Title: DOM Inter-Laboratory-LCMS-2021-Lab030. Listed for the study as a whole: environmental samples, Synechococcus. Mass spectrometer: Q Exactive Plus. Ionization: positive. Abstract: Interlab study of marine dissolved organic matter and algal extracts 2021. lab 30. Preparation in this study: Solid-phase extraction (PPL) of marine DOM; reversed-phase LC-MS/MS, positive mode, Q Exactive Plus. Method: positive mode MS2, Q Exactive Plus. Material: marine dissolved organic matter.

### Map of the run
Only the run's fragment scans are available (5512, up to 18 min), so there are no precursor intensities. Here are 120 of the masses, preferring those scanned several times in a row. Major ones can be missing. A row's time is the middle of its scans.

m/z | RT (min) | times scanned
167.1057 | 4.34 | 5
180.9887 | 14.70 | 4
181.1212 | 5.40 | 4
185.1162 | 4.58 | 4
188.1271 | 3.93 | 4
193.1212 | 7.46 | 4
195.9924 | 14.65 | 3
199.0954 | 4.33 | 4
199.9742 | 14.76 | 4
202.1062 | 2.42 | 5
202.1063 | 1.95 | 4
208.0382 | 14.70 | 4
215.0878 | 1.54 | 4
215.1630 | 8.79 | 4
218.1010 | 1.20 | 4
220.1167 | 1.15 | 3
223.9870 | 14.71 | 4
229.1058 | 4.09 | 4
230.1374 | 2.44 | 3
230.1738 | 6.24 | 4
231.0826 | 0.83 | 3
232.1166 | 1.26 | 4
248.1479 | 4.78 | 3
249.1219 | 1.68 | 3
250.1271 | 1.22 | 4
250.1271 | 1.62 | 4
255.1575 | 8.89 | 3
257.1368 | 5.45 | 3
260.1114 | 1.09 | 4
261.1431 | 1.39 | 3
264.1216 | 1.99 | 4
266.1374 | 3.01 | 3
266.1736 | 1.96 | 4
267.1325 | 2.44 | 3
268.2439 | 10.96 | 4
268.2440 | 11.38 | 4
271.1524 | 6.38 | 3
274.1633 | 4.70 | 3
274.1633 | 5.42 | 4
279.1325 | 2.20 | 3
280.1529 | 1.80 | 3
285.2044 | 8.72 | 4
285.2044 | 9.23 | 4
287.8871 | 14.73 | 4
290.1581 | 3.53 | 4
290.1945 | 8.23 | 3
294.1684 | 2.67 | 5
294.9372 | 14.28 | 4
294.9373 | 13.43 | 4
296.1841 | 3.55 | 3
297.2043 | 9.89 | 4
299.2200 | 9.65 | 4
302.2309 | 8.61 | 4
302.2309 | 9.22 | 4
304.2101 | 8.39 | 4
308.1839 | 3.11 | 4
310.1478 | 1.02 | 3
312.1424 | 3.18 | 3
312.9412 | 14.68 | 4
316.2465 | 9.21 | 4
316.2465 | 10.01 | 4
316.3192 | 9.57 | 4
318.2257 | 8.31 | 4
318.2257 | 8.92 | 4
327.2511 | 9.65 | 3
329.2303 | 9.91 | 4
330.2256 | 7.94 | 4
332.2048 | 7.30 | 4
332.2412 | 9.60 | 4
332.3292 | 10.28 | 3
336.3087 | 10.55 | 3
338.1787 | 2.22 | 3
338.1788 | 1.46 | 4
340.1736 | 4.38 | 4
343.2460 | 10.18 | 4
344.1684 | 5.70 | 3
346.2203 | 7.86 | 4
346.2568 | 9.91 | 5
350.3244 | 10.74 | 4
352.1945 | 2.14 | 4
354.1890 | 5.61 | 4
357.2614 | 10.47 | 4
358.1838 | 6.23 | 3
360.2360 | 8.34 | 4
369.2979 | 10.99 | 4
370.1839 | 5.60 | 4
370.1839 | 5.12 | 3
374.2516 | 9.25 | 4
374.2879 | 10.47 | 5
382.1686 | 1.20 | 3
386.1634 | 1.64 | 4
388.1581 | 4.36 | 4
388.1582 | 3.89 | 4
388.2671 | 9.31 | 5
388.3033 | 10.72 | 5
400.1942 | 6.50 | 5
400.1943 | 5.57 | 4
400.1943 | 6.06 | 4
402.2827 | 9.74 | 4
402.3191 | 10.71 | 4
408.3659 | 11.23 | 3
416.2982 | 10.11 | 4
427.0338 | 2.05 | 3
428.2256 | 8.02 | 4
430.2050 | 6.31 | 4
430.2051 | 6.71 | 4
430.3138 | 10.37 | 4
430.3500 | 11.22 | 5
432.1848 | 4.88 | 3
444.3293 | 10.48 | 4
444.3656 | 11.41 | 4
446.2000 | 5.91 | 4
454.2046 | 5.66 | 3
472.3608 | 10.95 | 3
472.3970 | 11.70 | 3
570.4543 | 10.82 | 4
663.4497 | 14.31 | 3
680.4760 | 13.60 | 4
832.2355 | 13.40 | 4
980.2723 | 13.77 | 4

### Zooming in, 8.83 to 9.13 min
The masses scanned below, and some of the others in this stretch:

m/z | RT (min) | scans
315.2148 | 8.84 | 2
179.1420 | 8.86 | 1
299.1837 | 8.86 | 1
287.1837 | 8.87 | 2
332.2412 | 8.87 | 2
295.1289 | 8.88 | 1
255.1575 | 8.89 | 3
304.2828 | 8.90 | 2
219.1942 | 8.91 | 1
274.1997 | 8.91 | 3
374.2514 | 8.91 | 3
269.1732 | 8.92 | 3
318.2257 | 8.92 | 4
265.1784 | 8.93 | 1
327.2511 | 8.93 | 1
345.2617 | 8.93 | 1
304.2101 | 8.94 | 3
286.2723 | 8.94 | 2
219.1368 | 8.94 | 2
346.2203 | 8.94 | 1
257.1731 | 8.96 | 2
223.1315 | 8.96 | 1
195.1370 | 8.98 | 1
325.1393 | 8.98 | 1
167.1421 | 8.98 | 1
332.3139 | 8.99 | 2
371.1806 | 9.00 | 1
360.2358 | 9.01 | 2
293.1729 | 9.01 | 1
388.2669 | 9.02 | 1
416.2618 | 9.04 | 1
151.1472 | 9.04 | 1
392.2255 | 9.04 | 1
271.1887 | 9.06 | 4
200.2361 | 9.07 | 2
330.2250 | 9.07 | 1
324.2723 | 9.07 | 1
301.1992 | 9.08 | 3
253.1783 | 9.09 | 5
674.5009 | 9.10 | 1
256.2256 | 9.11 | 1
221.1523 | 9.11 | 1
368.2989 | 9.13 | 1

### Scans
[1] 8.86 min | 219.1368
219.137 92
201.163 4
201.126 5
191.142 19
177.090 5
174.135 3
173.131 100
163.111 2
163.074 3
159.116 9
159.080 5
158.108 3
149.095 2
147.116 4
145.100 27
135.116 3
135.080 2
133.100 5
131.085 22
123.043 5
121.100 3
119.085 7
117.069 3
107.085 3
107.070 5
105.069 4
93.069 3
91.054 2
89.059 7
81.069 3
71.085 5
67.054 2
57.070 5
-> Composition C14H19O2+; not identified further.
Annotated peaks: 219.137 C14H19O2+ precursor; 201.126 C14H17O+ loss of H2O; 191.142 C13H19O+ loss of CO; 177.090 C11H13O2+ loss of C3H6; 173.131 C13H17+ loss of CH2O2; 159.116 C12H15+ loss of C2H4O2; 159.080 C11H11O+ loss of C3H8O; 147.116 C11H15+ loss of C3H4O2; 145.100 C11H13+ loss of C3H6O2; 133.100 C10H13+ loss of C4H6O2; 131.085 C10H11+ loss of C4H8O2; 123.043 C7H7O2+ loss of C7H12; 119.085 C9H11+; 105.069 C8H9+; 71.085 C5H11+; 57.070 C4H9+

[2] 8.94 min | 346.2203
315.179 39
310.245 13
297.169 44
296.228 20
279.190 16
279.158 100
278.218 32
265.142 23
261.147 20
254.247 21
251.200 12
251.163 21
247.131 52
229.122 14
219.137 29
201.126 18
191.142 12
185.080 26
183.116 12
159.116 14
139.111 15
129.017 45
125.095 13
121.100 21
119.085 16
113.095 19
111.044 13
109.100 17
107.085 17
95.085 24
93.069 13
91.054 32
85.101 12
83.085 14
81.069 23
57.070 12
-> Tentative composition C17H32NO6+.
Annotated peaks: 315.179 C16H27O6+ loss of CH5N; 279.158 C16H23O4+; 265.142 C15H21O4+; 261.147 C16H21O3+; 251.163 C15H23O3+; 247.131 C15H19O3+; 229.122 C15H17O2+; 219.137 C14H19O2+; 201.126 C14H17O+; 185.080 C9H13O4+; 183.116 C14H15+; 159.116 C12H15+; 139.111 C9H15O+; 129.017 C5H5O4+; 125.095 C8H13O+; 121.100 C9H13+; 119.085 C9H11+; 113.095 C7H13O+; 111.044 C6H7O2+; 109.100 C8H13+; 107.085 C8H11+; 95.085 C7H11+; 93.069 C7H9+; 91.054 C7H7+; 85.101 C6H13+; 83.085 C6H11+; 81.069 C6H9+; 57.070 C4H9+

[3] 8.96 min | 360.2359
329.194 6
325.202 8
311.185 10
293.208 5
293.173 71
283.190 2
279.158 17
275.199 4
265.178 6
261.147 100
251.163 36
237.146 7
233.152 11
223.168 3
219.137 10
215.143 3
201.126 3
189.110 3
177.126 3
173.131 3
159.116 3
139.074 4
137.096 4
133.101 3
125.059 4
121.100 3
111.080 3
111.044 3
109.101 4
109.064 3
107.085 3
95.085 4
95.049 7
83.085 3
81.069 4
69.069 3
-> Ion C18H34NO6+, likely [M+NH4]+ of C18H30O6; structure open.
Annotated peaks: 329.194 C17H29O6+ loss of CH5N; 293.173 C17H25O4+; 279.158 C16H23O4+; 265.178 C16H25O3+; 261.147 C16H21O3+; 251.163 C15H23O3+; 233.152 C15H21O2+; 137.096 C9H13O+; 125.059 C7H9O2+; 95.085 C7H11+; 95.049 C6H7O+

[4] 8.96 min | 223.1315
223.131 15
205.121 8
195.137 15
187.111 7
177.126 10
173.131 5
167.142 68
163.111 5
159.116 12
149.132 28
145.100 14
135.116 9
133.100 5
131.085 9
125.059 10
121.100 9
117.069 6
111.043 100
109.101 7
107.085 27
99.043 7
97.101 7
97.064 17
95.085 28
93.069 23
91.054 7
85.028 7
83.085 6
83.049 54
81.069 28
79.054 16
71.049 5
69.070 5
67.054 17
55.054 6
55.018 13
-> Composition C13H19O3+; not identified further.
Annotated peaks: 223.131 C13H19O3+ precursor; 205.121 C13H17O2+ loss of H2O; 195.137 C12H19O2+ loss of CO; 187.111 C13H15O+ loss of 2 H2O; 177.126 C12H17O+ loss of CH2O2; 167.142 C11H19O+ loss of C2O2; 163.111 C11H15O+ loss of C2H4O2; 159.116 C12H15+ loss of CH2O2 + H2O; 149.132 C11H17+ loss of C2H2O3; 145.100 C11H13+ loss of C2H6O3; 135.116 C10H15+ loss of C3H4O3; 133.100 C10H13+ loss of C3H6O3; 131.085 C10H11+ loss of C3H8O3; 125.059 C7H9O2+ loss of C6H10O; 121.100 C9H13+; 117.069 C9H9+; 111.043 C6H7O2+; 109.101 C8H13+; 107.085 C8H11+; 99.043 C5H7O2+; 97.101 C7H13+; 97.064 C6H9O+; 95.085 C7H11+; 93.069 C7H9+; 91.054 C7H7+; 85.028 C4H5O2+; 83.085 C6H11+; 83.049 C5H7O+; 81.069 C6H9+; 79.054 C6H7+; 71.049 C4H7O+; 69.070 C5H9+; 67.054 C5H7+; 55.054 C4H7+; 55.018 C3H3O+

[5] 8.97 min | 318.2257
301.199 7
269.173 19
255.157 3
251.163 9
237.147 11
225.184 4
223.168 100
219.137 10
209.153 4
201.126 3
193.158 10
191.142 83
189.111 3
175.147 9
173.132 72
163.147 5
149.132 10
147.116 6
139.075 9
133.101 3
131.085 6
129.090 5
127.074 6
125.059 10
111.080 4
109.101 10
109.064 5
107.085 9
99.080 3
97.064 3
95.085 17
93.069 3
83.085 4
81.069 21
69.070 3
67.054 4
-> Composition C16H32NO5+; not identified further.
Annotated peaks: 301.199 C16H29O5+ loss of NH3; 269.173 C15H25O4+; 251.163 C15H23O3+; 237.147 C14H21O3+; 225.184 C14H25O2+ loss of C2H7NO3; 223.168 C14H23O2+; 219.137 C14H19O2+; 209.153 C13H21O2+; 193.158 C13H21O+; 191.142 C13H19O+; 175.147 C13H19+; 173.132 C13H17+; 163.147 C12H19+; 149.132 C11H17+; 147.116 C11H15+; 139.075 C8H11O2+; 131.085 C10H11+; 129.090 C7H13O2+; 127.074 C7H11O2+; 125.059 C7H9O2+; 111.080 C7H11O+; 109.101 C8H13+; 109.064 C7H9O+; 107.085 C8H11+; 95.085 C7H11+; 81.069 C6H9+

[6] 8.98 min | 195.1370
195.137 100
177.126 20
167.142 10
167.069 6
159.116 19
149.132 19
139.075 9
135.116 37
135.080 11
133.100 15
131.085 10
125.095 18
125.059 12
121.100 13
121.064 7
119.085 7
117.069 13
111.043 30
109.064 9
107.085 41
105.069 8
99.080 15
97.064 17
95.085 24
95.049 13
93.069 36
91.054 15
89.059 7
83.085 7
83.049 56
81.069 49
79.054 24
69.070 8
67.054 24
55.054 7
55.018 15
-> Composition C12H19O2+; not identified further. May be an in-source fragment.
Annotated peaks: 195.137 C12H19O2+ precursor; 177.126 C12H17O+ loss of H2O; 167.142 C11H19O+ loss of CO; 159.116 C12H15+ loss of 2 H2O; 149.132 C11H17+ loss of CH2O2; 139.075 C8H11O2+ loss of C4H8; 135.116 C10H15+ loss of C2H4O2; 135.080 C9H11O+ loss of C3H8O; 133.100 C10H13+ loss of C2H6O2; 131.085 C10H11+; 125.095 C8H13O+ loss of C4H6O; 125.059 C7H9O2+ loss of C5H10; 121.100 C9H13+ loss of C3H6O2; 121.064 C8H9O+ loss of C4H10O; 119.085 C9H11+ loss of C3H8O2; 117.069 C9H9+; 111.043 C6H7O2+ loss of C6H12; 109.064 C7H9O+ loss of C5H10O; 107.085 C8H11+ loss of C4H8O2; 105.069 C8H9+ loss of C4H10O2; 99.080 C6H11O+ loss of C6H8O; 97.064 C6H9O+ loss of C6H10O; 95.085 C7H11+; 95.049 C6H7O+; 93.069 C7H9+; 91.054 C7H7+; 83.085 C6H11+; 83.049 C5H7O+; 81.069 C6H9+; 79.054 C6H7+; 69.070 C5H9+; 67.054 C5H7+; 55.054 C4H7+; 55.018 C3H3O+

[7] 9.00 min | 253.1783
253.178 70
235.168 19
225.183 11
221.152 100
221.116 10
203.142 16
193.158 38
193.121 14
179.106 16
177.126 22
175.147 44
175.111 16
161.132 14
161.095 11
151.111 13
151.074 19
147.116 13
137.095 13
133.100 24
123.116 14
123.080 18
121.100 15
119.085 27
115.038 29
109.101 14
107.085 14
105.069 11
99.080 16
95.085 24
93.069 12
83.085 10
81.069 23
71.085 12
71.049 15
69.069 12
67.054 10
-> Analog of Methyl jasmonate (CCC=CCC1C(=O)CCC1CC(=O)OC); mass difference +28.0313, +C2H4. So [M+H]+ of C15H24O3. The scaffold is a hypothesis.
Annotated peaks: 253.178 C15H25O3+ precursor; 235.168 C15H23O2+ loss of H2O; 221.152 C14H21O2+ loss of CH4O; 203.142 C14H19O+; 193.158 C13H21O+ loss of C2H4O2; 193.121 C12H17O2+ loss of C3H8O; 179.106 C11H15O2+ loss of C4H10O; 177.126 C12H17O+ loss of C3H8O2; 175.147 C13H19+ loss of C2H6O3; 175.111 C12H15O+; 161.132 C12H17+ loss of C3H8O3; 151.111 C10H15O+; 151.074 C9H11O2+; 147.116 C11H15+; 137.095 C9H13O+; 133.100 C10H13+; 123.116 C9H15+; 123.080 C8H11O+; 121.100 C9H13+; 119.085 C9H11+; 109.101 C8H13+; 107.085 C8H11+; 105.069 C8H9+; 95.085 C7H11+; 93.069 C7H9+; 83.085 C6H11+; 81.069 C6H9+; 69.069 C5H9+; 67.054 C5H7+

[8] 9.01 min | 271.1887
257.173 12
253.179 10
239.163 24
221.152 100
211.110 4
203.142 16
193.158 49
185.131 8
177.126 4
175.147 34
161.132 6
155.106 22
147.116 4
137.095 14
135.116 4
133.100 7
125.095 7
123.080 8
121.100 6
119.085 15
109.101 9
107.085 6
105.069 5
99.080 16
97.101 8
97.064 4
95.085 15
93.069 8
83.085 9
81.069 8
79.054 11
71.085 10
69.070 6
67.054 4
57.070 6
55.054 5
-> Tentatively the lipid FA 14:2;O2 methyl ester (C15H26O4, [M+H]+).
Annotated peaks: 257.173 C14H25O4+ loss of CH2; 253.179 C15H25O3+ loss of H2O; 239.163 C14H23O3+ loss of CH4O; 221.152 C14H21O2+; 203.142 C14H19O+; 193.158 C13H21O+ loss of C2H6O3; 185.131 C14H17+; 177.126 C12H17O+; 175.147 C13H19+; 161.132 C12H17+; 155.106 C9H15O2+; 137.095 C9H13O+; 135.116 C10H15+; 133.100 C10H13+; 125.095 C8H13O+; 123.080 C8H11O+; 121.100 C9H13+; 119.085 C9H11+; 109.101 C8H13+; 107.085 C8H11+; 105.069 C8H9+; 99.080 C6H11O+; 97.101 C7H13+; 97.064 C6H9O+; 95.085 C7H11+; 93.069 C7H9+; 83.085 C6H11+; 81.069 C6H9+; 79.054 C6H7+; 71.085 C5H11+; 69.070 C5H9+; 67.054 C5H7+; 57.070 C4H9+; 55.054 C4H7+

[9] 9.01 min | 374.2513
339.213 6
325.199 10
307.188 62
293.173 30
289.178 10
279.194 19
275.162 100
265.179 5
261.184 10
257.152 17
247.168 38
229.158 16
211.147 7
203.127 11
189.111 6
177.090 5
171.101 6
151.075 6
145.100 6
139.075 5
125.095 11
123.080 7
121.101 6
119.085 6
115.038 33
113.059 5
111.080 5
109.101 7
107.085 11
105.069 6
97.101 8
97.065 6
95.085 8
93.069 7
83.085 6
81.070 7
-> Tentatively dimethyl 6,12-dioxoheptadecanedioate, COC(=O)CCCCC(=O)CCCCCC(=O)CCCCC(=O)OC or a related isomer (C19H32O6, [M+NH4]+). Likely class: Fatty Acyls.
Annotated peaks: 325.199 C18H29O5+; 307.188 C18H27O4+; 293.173 C17H25O4+; 289.178 C18H25O3+; 279.194 C17H27O3+; 275.162 C17H23O3+; 265.179 C16H25O3+; 261.184 C17H25O2+; 257.152 C17H21O2+; 247.168 C16H23O2+; 229.158 C16H21O+; 211.147 C16H19+; 203.127 C10H19O4+; 189.111 C9H17O4+; 177.090 C11H13O2+; 171.101 C9H15O3+; 151.075 C9H11O2+; 145.100 C11H13+; 139.075 C8H11O2+; 125.095 C8H13O+; 123.080 C8H11O+; 121.101 C9H13+; 119.085 C9H11+; 115.038 C5H7O3+; 113.059 C6H9O2+; 111.080 C7H11O+; 109.101 C8H13+; 107.085 C8H11+; 105.069 C8H9+; 97.101 C7H13+; 97.065 C6H9O+; 95.085 C7H11+; 93.069 C7H9+; 83.085 C6H11+; 81.070 C6H9+

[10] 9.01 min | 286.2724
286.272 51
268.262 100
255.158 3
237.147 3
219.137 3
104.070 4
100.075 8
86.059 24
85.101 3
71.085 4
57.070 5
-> Ion C17H36NO2+, likely [M+H]+ of C17H35NO2; structure open.
Annotated peaks: 286.272 C17H36NO2+ precursor; 268.262 C17H34NO+ loss of H2O; 100.075 C5H10NO+; 86.059 C4H8NO+; 71.085 C5H11+; 57.070 C4H9+

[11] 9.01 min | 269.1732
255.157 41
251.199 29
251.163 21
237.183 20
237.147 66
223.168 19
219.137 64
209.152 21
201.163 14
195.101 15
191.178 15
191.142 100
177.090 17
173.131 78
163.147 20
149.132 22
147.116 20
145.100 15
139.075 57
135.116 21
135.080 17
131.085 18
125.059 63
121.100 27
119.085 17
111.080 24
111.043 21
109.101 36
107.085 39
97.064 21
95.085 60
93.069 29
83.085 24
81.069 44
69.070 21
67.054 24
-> Composition C15H25O4+; not identified further.
Annotated peaks: 255.157 C14H23O4+ loss of CH2; 251.163 C15H23O3+ loss of H2O; 237.147 C14H21O3+ loss of CH4O; 223.168 C14H23O2+ loss of CH2O2; 219.137 C14H19O2+; 209.152 C13H21O2+ loss of C2H4O2; 195.101 C11H15O3+ loss of C4H10O; 191.178 C14H23+ loss of CH2O4; 191.142 C13H19O+ loss of C2H6O3; 173.131 C13H17+; 163.147 C12H19+; 149.132 C11H17+; 147.116 C11H15+; 145.100 C11H13+; 139.075 C8H11O2+; 135.116 C10H15+; 135.080 C9H11O+; 131.085 C10H11+; 125.059 C7H9O2+; 121.100 C9H13+; 119.085 C9H11+; 111.080 C7H11O+; 111.043 C6H7O2+; 109.101 C8H13+; 107.085 C8H11+; 97.064 C6H9O+; 95.085 C7H11+; 93.069 C7H9+; 83.085 C6H11+; 81.069 C6H9+; 69.070 C5H9+; 67.054 C5H7+

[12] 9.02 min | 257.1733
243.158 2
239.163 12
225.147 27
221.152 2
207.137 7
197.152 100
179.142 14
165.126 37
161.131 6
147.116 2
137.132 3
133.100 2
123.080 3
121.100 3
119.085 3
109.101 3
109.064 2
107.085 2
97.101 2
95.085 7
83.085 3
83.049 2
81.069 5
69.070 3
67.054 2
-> Ion C14H25O4+, likely [M+H]+ of C14H24O4; structure open.
Annotated peaks: 239.163 C14H23O3+ loss of H2O; 225.147 C13H21O3+ loss of CH4O; 207.137 C13H19O2+; 197.152 C12H21O2+ loss of C2H4O2; 179.142 C12H19O+ loss of C2H6O3; 165.126 C11H17O+ loss of C3H8O3; 161.131 C12H17+; 95.085 C7H11+; 81.069 C6H9+

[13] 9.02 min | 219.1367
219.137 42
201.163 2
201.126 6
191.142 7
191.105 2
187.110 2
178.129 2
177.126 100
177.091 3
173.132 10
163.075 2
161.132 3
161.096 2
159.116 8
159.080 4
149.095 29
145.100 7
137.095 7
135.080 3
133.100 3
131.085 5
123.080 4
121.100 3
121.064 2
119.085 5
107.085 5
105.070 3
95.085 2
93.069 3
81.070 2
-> Composition C14H19O2+; not identified further.
Annotated peaks: 219.137 C14H19O2+ precursor; 201.126 C14H17O+ loss of H2O; 191.142 C13H19O+ loss of CO; 177.126 C12H17O+ loss of C2H2O; 173.132 C13H17+ loss of CH2O2; 159.116 C12H15+ loss of C2H4O2; 159.080 C11H11O+ loss of C3H8O; 149.095 C10H13O+ loss of C4H6O; 145.100 C11H13+ loss of C3H6O2; 137.095 C9H13O+ loss of C5H6O; 131.085 C10H11+ loss of C4H8O2; 119.085 C9H11+; 107.085 C8H11+

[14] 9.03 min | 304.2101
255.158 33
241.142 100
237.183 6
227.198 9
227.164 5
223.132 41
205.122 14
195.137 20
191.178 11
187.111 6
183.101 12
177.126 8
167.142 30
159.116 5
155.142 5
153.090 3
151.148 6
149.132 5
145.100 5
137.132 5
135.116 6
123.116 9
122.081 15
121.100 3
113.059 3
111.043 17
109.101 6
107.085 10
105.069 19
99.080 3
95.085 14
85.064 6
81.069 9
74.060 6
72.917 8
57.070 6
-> Ion C15H30NO5+, likely [M+NH4]+ of C15H26O5; structure open.
Annotated peaks: 255.158 C14H23O4+; 241.142 C13H21O4+; 227.198 C14H27O2+ loss of CH3NO3; 227.164 C13H23O3+ loss of C2H7NO2; 223.132 C13H19O3+; 205.122 C13H17O2+; 195.137 C12H19O2+; 191.178 C14H23+; 187.111 C13H15O+; 177.126 C12H17O+; 167.142 C11H19O+; 159.116 C12H15+; 155.142 C10H19O+; 151.148 C11H19+; 149.132 C11H17+; 145.100 C11H13+; 137.132 C10H17+; 135.116 C10H15+; 123.116 C9H15+; 111.043 C6H7O2+; 109.101 C8H13+; 107.085 C8H11+; 105.069 C8H9+; 95.085 C7H11+; 85.064 C5H9O+; 81.069 C6H9+; 57.070 C4H9+

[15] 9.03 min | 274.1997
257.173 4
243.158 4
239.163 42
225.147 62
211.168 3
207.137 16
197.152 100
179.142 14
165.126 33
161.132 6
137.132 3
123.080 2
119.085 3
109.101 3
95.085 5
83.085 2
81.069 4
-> Composition C14H28NO4+; not identified further. This ion alone may not settle the call.
Annotated peaks: 257.173 C14H25O4+ loss of NH3; 243.158 C13H23O4+ loss of CH5N; 239.163 C14H23O3+ loss of H2O + NH3; 225.147 C13H21O3+; 207.137 C13H19O2+; 197.152 C12H21O2+ loss of C2H7NO2; 179.142 C12H19O+; 165.126 C11H17O+; 161.132 C12H17+; 95.085 C7H11+

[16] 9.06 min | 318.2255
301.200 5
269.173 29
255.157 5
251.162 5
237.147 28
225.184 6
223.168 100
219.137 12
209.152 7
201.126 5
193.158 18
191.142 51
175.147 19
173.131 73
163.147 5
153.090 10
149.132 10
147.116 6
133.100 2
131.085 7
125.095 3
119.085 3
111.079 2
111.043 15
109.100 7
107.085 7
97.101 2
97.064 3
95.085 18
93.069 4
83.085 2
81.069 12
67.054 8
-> Composition C16H32NO5+; not identified further.
Annotated peaks: 301.200 C16H29O5+ loss of NH3; 269.173 C15H25O4+; 255.157 C14H23O4+; 251.162 C15H23O3+; 237.147 C14H21O3+; 225.184 C14H25O2+ loss of C2H7NO3; 223.168 C14H23O2+; 219.137 C14H19O2+; 209.152 C13H21O2+; 201.126 C14H17O+; 193.158 C13H21O+; 191.142 C13H19O+; 175.147 C13H19+; 173.131 C13H17+; 163.147 C12H19+; 153.090 C9H13O2+; 149.132 C11H17+; 147.116 C11H15+; 131.085 C10H11+; 111.043 C6H7O2+; 109.100 C8H13+; 107.085 C8H11+; 95.085 C7H11+; 81.069 C6H9+; 67.054 C5H7+

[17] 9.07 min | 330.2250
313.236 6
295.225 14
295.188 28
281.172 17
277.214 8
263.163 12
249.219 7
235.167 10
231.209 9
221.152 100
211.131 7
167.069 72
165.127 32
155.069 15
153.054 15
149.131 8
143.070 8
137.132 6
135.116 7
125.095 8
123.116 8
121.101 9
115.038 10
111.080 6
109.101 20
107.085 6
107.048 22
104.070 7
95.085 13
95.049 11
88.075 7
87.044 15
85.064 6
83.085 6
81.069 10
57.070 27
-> Tentative composition C17H32NO5+. This ion alone may not settle the call.
Annotated peaks: 295.188 C17H27O4+ loss of H2O + NH3; 281.172 C16H25O4+; 263.163 C16H23O3+; 235.167 C15H23O2+; 221.152 C14H21O2+; 211.131 C12H19O3+; 167.069 C9H11O3+; 165.127 C11H17O+; 155.069 C8H11O3+; 153.054 C8H9O3+; 149.131 C11H17+; 143.070 C7H11O3+; 137.132 C10H17+; 135.116 C10H15+; 125.095 C8H13O+; 123.116 C9H15+; 121.101 C9H13+; 115.038 C5H7O3+; 111.080 C7H11O+; 109.101 C8H13+; 107.085 C8H11+; 107.048 C7H7O+; 104.070 C4H10NO2+; 95.085 C7H11+; 95.049 C6H7O+; 88.075 C4H10NO+; 87.044 C4H7O2+; 85.064 C5H9O+; 83.085 C6H11+; 81.069 C6H9+; 57.070 C4H9+

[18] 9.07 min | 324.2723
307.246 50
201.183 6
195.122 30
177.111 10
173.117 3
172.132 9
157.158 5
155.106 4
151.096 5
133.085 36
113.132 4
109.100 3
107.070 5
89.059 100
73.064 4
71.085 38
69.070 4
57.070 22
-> Tentatively CCCCCCCCOCCOCCOCCOCCO (C16H34O5, [M+NH4]+). Likely class: Organooxygen compounds.
Annotated peaks: 307.246 C16H35O5+ loss of NH3; 195.122 C8H19O5+; 177.111 C8H17O4+; 172.132 C9H18NO2+; 157.158 C10H21O+; 155.106 C9H15O2+; 151.096 C6H15O4+; 133.085 C6H13O3+; 107.070 C4H11O3+; 89.059 C4H9O2+; 71.085 C5H11+; 69.070 C5H9+; 57.070 C4H9+
Ranked candidates for C16H34O5 [M+NH4]+: 69% CCCCCCCCOCCOCCOCCOCCO; 31% other

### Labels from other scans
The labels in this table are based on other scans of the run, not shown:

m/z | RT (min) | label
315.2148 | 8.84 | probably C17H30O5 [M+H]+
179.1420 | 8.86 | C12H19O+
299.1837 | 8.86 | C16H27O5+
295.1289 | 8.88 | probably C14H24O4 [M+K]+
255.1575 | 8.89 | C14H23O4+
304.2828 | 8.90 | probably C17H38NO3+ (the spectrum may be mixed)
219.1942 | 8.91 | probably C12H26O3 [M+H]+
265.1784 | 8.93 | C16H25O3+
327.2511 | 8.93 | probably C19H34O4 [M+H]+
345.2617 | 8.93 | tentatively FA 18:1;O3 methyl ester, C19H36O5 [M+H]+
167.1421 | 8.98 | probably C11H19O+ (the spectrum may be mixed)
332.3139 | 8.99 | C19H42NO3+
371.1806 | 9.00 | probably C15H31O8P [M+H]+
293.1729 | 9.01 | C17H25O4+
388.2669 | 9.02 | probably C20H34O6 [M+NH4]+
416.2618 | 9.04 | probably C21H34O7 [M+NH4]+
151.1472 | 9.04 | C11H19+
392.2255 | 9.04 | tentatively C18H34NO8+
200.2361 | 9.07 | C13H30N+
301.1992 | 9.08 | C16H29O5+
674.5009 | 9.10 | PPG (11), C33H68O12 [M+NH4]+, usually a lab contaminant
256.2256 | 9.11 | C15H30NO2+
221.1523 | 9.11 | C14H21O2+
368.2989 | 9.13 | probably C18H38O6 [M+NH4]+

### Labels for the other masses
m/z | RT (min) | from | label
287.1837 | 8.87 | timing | probably [M+H]+ of the molecule that gives 304.2101 (C15H26O5)
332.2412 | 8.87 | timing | probably [M+NH4]+ of the molecule that gives 315.2148 (C17H30O5)
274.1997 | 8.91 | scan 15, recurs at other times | probably C14H28NO4+ (perhaps background, or a peak's tail)
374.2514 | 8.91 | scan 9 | tentatively dimethyl 6,12-dioxoheptadecanedioate or an isomer, C19H32O6 [M+NH4]+
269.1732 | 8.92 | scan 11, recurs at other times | C15H25O4+ (perhaps background, or a peak's tail)
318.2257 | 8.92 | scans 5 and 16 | C16H32NO5+
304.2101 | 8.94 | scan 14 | probably C15H26O5 [M+NH4]+
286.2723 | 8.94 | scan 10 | probably C17H35NO2 [M+H]+
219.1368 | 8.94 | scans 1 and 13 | C14H19O2+
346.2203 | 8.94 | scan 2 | tentatively C17H32NO6+
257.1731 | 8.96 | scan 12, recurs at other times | probably C14H24O4 [M+H]+ (perhaps background, or a peak's tail)
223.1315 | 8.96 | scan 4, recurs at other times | C13H19O3+ (perhaps background, or a peak's tail)
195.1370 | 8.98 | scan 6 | C12H19O2+
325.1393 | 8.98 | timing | probably [M+K]+ of the molecule that gives 304.2101 (C15H26O5)
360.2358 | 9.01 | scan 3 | probably C18H30O6 [M+NH4]+
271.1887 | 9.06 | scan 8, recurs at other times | tentatively FA 14:2;O2 methyl ester, C15H26O4 [M+H]+ (perhaps background, or a peak's tail)
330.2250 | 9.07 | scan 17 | tentatively C17H32NO5+
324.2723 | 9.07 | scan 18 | tentatively CCCCCCCCOCCOCCOCCOCCO, C16H34O5 [M+NH4]+, usually a lab contaminant
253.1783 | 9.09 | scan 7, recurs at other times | probably C15H24O3 [M+H]+ (perhaps background, or a peak's tail)

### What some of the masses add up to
- At 8.84 min, 2 masses probably come from one molecule, C17H30O5: 315.2148 [M+H]+ and 332.2412 [M+NH4]+.
- At 8.94 min, 3 masses probably come from one molecule, C15H26O5: 304.2101 [M+NH4]+, 287.1837 [M+H]+ and 325.1393 [M+K]+.